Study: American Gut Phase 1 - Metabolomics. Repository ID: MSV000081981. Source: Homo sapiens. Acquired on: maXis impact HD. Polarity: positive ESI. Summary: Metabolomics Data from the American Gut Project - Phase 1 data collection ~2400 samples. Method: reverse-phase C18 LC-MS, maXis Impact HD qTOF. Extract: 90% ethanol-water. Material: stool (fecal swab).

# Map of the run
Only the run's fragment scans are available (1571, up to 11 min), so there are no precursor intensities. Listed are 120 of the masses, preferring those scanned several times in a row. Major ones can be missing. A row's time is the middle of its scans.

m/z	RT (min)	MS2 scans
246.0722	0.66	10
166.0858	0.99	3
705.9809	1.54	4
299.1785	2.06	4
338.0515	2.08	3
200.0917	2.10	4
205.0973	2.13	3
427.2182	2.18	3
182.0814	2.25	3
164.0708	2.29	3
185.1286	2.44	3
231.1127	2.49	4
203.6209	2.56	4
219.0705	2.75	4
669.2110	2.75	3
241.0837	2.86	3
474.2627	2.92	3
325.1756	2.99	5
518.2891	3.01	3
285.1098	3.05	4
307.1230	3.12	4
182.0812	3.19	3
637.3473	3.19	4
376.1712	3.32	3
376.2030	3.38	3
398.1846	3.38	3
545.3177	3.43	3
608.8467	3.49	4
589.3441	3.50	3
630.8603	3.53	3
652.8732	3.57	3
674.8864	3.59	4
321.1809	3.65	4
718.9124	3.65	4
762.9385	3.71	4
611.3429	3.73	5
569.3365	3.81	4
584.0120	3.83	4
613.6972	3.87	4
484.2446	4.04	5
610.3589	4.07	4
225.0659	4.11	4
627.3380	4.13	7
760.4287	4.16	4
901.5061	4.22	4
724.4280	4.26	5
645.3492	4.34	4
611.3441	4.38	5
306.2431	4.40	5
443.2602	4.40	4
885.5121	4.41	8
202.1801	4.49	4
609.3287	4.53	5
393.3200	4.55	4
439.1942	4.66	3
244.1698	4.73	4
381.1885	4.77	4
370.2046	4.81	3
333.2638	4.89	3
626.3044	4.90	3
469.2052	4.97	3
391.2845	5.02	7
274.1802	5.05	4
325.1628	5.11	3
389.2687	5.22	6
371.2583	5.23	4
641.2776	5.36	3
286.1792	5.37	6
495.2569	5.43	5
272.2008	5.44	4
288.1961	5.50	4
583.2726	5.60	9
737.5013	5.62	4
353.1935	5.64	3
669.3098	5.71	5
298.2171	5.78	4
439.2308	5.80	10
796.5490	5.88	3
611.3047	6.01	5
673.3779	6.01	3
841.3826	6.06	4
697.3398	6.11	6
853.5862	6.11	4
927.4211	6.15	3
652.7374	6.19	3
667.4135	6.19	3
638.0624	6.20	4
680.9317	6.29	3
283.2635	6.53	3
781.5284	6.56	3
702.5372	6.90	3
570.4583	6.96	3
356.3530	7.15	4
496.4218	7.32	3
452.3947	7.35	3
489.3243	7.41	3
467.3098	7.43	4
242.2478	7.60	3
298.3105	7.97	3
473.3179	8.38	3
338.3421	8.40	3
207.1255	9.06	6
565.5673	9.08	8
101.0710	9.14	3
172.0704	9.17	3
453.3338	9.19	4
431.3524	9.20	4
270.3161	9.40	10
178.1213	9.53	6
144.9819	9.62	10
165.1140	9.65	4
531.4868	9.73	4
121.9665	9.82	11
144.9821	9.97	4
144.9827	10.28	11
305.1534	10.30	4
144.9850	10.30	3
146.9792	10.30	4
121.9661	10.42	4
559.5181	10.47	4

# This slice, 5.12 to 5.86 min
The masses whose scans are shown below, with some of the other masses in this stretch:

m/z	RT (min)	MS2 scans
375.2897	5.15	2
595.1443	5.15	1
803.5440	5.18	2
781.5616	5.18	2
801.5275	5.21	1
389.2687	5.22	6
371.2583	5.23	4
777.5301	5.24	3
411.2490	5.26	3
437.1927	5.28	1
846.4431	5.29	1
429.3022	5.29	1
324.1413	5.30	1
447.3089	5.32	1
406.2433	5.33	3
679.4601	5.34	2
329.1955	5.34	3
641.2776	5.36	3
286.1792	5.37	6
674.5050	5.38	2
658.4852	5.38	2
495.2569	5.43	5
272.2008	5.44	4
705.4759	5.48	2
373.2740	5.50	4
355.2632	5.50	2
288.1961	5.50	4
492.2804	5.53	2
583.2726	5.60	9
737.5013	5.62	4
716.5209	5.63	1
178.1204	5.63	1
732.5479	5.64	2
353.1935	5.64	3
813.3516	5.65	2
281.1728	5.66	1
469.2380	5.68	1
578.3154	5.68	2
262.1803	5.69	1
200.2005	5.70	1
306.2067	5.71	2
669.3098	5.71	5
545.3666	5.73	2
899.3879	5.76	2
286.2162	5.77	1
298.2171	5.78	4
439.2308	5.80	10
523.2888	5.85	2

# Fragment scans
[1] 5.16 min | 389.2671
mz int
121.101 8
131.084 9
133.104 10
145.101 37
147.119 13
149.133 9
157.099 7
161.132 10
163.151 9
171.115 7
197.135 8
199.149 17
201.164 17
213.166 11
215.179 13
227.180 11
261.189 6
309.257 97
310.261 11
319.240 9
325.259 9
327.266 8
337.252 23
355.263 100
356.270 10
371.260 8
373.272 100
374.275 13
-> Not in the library, but it fragments like 12-Ketolithocholic acid (CC(CCC(=O)O)C1CCC2C3CCC4CC(O)CCC4(C)C3CC(=O)C12C) offset by -2.0157 = -H2. Likely C24H36O4, observed as [M+H]+. Treat the relationship as a lead only.
Peak assignments: 121.101 = C9H13+ | 145.101 = C11H13+ | 149.133 = C11H17+ | 161.132 = C12H17+ | 199.149 = C15H19+ | 201.164 = C15H21+ | 215.179 = C16H23+ | 227.180 = C17H23+ | 309.257 = C23H33+ | 327.266 = C23H35O+

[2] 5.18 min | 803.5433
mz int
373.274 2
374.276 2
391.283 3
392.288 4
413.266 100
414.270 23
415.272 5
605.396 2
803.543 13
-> The ion is C48H76NaO8+. Likely class: Steroids and steroid derivatives.

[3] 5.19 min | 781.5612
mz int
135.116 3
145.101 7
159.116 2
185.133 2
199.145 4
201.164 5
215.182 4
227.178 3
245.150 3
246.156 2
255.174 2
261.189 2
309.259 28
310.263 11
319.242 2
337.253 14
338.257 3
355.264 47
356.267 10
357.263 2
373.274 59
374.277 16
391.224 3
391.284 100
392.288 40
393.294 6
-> The ion is C48H77O8+. Likely class: Steroids and steroid derivatives.
Peak assignments: 145.101 = C11H13+ | 201.164 = C15H21+ | 337.253 = C24H33O+ | 355.264 = C24H35O2+ | 373.274 = C24H37O3+ | 391.284 = C24H39O4+

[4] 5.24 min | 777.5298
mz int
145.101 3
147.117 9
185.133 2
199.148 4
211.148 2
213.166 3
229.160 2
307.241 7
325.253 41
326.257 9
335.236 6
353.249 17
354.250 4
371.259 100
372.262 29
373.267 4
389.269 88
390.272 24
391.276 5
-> Appears at about the same time as scan 1, and together they fit one molecule, C24H36O4, as [M+H]+ there and [2M+H]+ here. The ion is then C48H73O8+.
Peak assignments: 147.117 = C11H15+ | 307.241 = C23H31+ | 325.253 = C23H33O+ | 335.236 = C24H31O+ | 353.249 = C24H33O2+ | 371.259 = C24H35O3+ | 389.269 = C24H37O4+

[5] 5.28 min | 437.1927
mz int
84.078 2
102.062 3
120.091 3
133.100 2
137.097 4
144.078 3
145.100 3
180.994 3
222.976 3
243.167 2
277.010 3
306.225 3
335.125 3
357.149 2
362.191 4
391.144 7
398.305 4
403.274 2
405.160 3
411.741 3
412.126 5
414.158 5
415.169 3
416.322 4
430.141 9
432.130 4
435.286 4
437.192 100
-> Ion formula probably C24H30NaO6+. A better scan would help confirm this.

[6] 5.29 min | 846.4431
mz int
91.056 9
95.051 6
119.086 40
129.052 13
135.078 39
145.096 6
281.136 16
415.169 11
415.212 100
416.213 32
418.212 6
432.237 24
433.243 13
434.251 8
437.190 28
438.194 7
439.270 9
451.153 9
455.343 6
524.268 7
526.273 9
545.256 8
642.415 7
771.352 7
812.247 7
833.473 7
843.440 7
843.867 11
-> By mass alone: 145.096 C6H13N2O2+, 119.086 C9H11+. Formula: undetermined. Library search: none.

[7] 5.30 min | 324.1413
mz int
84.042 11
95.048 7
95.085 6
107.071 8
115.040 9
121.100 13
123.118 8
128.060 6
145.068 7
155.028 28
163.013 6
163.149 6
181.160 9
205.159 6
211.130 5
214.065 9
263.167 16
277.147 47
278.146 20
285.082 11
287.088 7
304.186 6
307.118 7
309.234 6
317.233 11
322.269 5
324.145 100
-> By mass alone: 121.100 C9H13+, 95.085 C7H11+. Formula: undetermined. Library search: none.

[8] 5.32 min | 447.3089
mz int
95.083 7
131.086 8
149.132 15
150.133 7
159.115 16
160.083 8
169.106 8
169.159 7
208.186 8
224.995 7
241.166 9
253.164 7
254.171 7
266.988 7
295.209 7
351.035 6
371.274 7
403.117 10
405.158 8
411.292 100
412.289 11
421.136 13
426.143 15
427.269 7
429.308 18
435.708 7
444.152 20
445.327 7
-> Ion formula probably C27H43O5+.

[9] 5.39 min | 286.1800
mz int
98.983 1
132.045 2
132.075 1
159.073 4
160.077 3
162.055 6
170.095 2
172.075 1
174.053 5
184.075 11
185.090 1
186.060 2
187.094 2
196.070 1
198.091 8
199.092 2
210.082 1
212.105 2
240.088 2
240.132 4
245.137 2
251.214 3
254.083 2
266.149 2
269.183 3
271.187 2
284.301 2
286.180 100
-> Formula candidates: C18H24NO2+, score 0.17. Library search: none.

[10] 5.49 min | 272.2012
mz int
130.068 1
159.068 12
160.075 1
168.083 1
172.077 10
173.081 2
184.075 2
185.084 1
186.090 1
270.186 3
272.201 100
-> Tentatively 2-Nonylquinolin-4(1h)-One, CCCCCCCCCc1cc(=O)c2ccccc2[nH]1 (C18H25NO, [M+H]+).

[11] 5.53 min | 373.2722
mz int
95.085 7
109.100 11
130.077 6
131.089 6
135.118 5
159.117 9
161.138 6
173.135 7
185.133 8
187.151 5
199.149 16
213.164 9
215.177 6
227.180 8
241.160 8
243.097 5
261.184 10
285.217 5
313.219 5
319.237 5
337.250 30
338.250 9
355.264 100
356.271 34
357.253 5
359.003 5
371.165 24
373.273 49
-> Ion formula probably C24H37O3+. Likely class: Steroids and steroid derivatives.
Peak assignments: 95.085 = C7H11+ | 109.100 = C8H13+ | 159.117 = C12H15+ | 185.133 = C14H17+ | 199.149 = C15H19+ | 213.164 = C16H21+ | 261.184 = C17H25O2+ | 337.250 = C24H33O+ | 355.264 = C24H35O2+ | 356.271 = C24H36O2+• | 373.273 = precursor

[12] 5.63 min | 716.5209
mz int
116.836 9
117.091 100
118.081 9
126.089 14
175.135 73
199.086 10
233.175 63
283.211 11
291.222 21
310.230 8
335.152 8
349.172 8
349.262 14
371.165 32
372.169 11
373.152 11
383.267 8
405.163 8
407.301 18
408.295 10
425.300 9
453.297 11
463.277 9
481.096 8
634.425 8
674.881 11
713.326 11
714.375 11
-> Ion formula probably C36H75O13+. The selected precursor is its M+1 isotope peak.

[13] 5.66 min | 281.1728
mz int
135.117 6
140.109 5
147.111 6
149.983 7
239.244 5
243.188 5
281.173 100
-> Ion formula probably C14H26NaO4+. A better scan would help confirm this.

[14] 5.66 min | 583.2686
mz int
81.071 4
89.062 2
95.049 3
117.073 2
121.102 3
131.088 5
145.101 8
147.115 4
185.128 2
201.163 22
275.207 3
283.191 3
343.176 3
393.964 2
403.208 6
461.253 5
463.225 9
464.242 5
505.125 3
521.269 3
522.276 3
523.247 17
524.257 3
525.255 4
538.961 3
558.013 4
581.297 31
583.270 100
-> Ion formula probably C27H44NaO12+. A better scan would help confirm this.
Peak assignments: 81.071 = C6H9+ | 95.049 = C6H7O+ | 121.102 = C9H13+ | 145.101 = C11H13+ | 201.163 = C15H21+ | 283.191 = C16H27O4+ | 343.176 = C17H27O7+ | 403.208 = C21H32NaO6+ | 461.253 = C26H37O7+ | 464.242 = C25H36O8+• | 521.269 = C26H42NaO9+ | 523.247 = C25H40NaO10+ | 583.270 = precursor

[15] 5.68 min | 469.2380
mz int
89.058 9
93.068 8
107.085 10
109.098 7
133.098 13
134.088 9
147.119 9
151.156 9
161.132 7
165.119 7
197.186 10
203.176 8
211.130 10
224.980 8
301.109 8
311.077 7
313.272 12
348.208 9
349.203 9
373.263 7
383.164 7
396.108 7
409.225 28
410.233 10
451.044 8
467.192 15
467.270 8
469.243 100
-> By mass alone: 161.132 C12H17+, 107.085 C8H11+. Formula: undetermined. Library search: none.

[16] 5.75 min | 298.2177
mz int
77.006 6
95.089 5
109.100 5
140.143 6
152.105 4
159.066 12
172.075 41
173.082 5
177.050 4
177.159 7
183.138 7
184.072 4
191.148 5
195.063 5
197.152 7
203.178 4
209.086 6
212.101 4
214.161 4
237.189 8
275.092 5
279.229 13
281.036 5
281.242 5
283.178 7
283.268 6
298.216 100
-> The ion is C20H28NO+. A better scan would help confirm this.

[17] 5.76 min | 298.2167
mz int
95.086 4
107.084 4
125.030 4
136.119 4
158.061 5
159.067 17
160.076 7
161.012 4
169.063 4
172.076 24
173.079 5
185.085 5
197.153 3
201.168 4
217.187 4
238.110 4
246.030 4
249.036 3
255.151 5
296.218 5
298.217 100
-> Ion C20H28NO+, likely [M+H]+ of C20H27NO; structure open.

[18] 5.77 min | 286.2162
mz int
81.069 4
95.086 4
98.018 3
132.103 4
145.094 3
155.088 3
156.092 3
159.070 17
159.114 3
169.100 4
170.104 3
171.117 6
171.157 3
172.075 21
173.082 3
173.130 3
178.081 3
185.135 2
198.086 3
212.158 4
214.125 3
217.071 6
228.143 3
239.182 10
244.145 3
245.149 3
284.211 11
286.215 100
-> Ion formula probably C19H28NO+.

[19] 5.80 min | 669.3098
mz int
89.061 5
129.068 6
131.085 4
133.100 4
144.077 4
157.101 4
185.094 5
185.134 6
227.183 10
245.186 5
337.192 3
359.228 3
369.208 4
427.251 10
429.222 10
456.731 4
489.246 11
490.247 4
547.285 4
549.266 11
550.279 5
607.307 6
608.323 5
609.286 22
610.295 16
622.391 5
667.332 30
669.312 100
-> Ion formula probably C31H50NaO14+.
Peak assignments: 131.085 = C10H11+ | 157.101 = C12H13+ | 185.094 = C11H14NaO+ | 245.186 = C15H26NaO+ | 427.251 = C19H39O10+ | 429.222 = C23H34NaO6+ | 489.246 = C25H38NaO8+ | 547.285 = C28H44NaO9+ | 550.279 = C29H42O10+• | 607.307 = C30H48NaO11+ | 609.286 = C29H46NaO12+ | 669.312 = precursor

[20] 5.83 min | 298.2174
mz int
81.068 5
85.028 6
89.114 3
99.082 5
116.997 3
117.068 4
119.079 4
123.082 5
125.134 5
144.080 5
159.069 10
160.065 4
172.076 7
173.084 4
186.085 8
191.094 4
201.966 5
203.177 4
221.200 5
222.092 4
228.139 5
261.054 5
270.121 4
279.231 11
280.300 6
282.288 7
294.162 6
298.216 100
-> The ion is C20H28NO+. A better scan would help confirm this.

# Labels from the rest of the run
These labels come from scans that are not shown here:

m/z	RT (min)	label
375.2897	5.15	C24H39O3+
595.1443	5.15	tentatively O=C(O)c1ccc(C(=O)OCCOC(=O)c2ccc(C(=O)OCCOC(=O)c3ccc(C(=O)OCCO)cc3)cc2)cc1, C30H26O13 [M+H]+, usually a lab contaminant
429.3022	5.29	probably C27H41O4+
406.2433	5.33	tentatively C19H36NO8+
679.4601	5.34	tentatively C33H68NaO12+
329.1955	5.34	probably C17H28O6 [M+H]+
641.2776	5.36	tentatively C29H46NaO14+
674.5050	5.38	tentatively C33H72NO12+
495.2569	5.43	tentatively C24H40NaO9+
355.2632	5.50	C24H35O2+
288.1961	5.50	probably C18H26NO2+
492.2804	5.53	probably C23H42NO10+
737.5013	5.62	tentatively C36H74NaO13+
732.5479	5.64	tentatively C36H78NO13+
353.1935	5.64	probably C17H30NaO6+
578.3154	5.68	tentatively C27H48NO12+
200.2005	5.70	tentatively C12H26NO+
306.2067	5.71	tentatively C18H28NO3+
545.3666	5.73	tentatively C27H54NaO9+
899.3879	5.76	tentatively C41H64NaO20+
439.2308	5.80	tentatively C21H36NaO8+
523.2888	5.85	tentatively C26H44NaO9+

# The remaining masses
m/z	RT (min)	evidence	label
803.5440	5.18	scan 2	C48H76NaO8+
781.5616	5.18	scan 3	C48H77O8+
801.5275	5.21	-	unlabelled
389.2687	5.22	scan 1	probably C24H36O4 [M+H]+
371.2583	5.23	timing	probably [M+H-H2O]+ of the molecule that gives 389.2687 (C24H36O4)
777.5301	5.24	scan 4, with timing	probably [2M+H]+ of the molecule that gives 389.2687 (C24H36O4)
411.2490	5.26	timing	probably [M+Na]+ of the molecule that gives 389.2687 (C24H36O4)
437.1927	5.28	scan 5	tentatively C24H30NaO6+
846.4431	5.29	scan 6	unlabelled
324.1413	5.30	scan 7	unlabelled
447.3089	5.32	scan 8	tentatively C27H43O5+
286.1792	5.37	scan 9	unlabelled
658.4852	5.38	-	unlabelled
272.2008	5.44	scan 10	tentatively 2-Nonylquinolin-4(1h)-One, C18H25NO [M+H]+
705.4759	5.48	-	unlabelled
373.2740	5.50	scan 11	tentatively C24H37O3+
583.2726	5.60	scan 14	tentatively C27H44NaO12+
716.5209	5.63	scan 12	perhaps an isotope peak of C36H75O13+
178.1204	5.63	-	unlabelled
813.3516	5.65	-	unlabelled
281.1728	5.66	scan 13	tentatively C14H26NaO4+
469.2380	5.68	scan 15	unlabelled
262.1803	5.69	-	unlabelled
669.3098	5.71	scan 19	tentatively C31H50NaO14+
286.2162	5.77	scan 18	tentatively C19H28NO+
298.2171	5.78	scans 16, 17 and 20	probably C20H27NO [M+H]+

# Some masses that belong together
- At 5.22 min, 4 masses probably come from one molecule, C24H36O4: 389.2687 [M+H]+, 411.2490 [M+Na]+, 371.2583 [M+H-H2O]+ and 777.5301 [2M+H]+.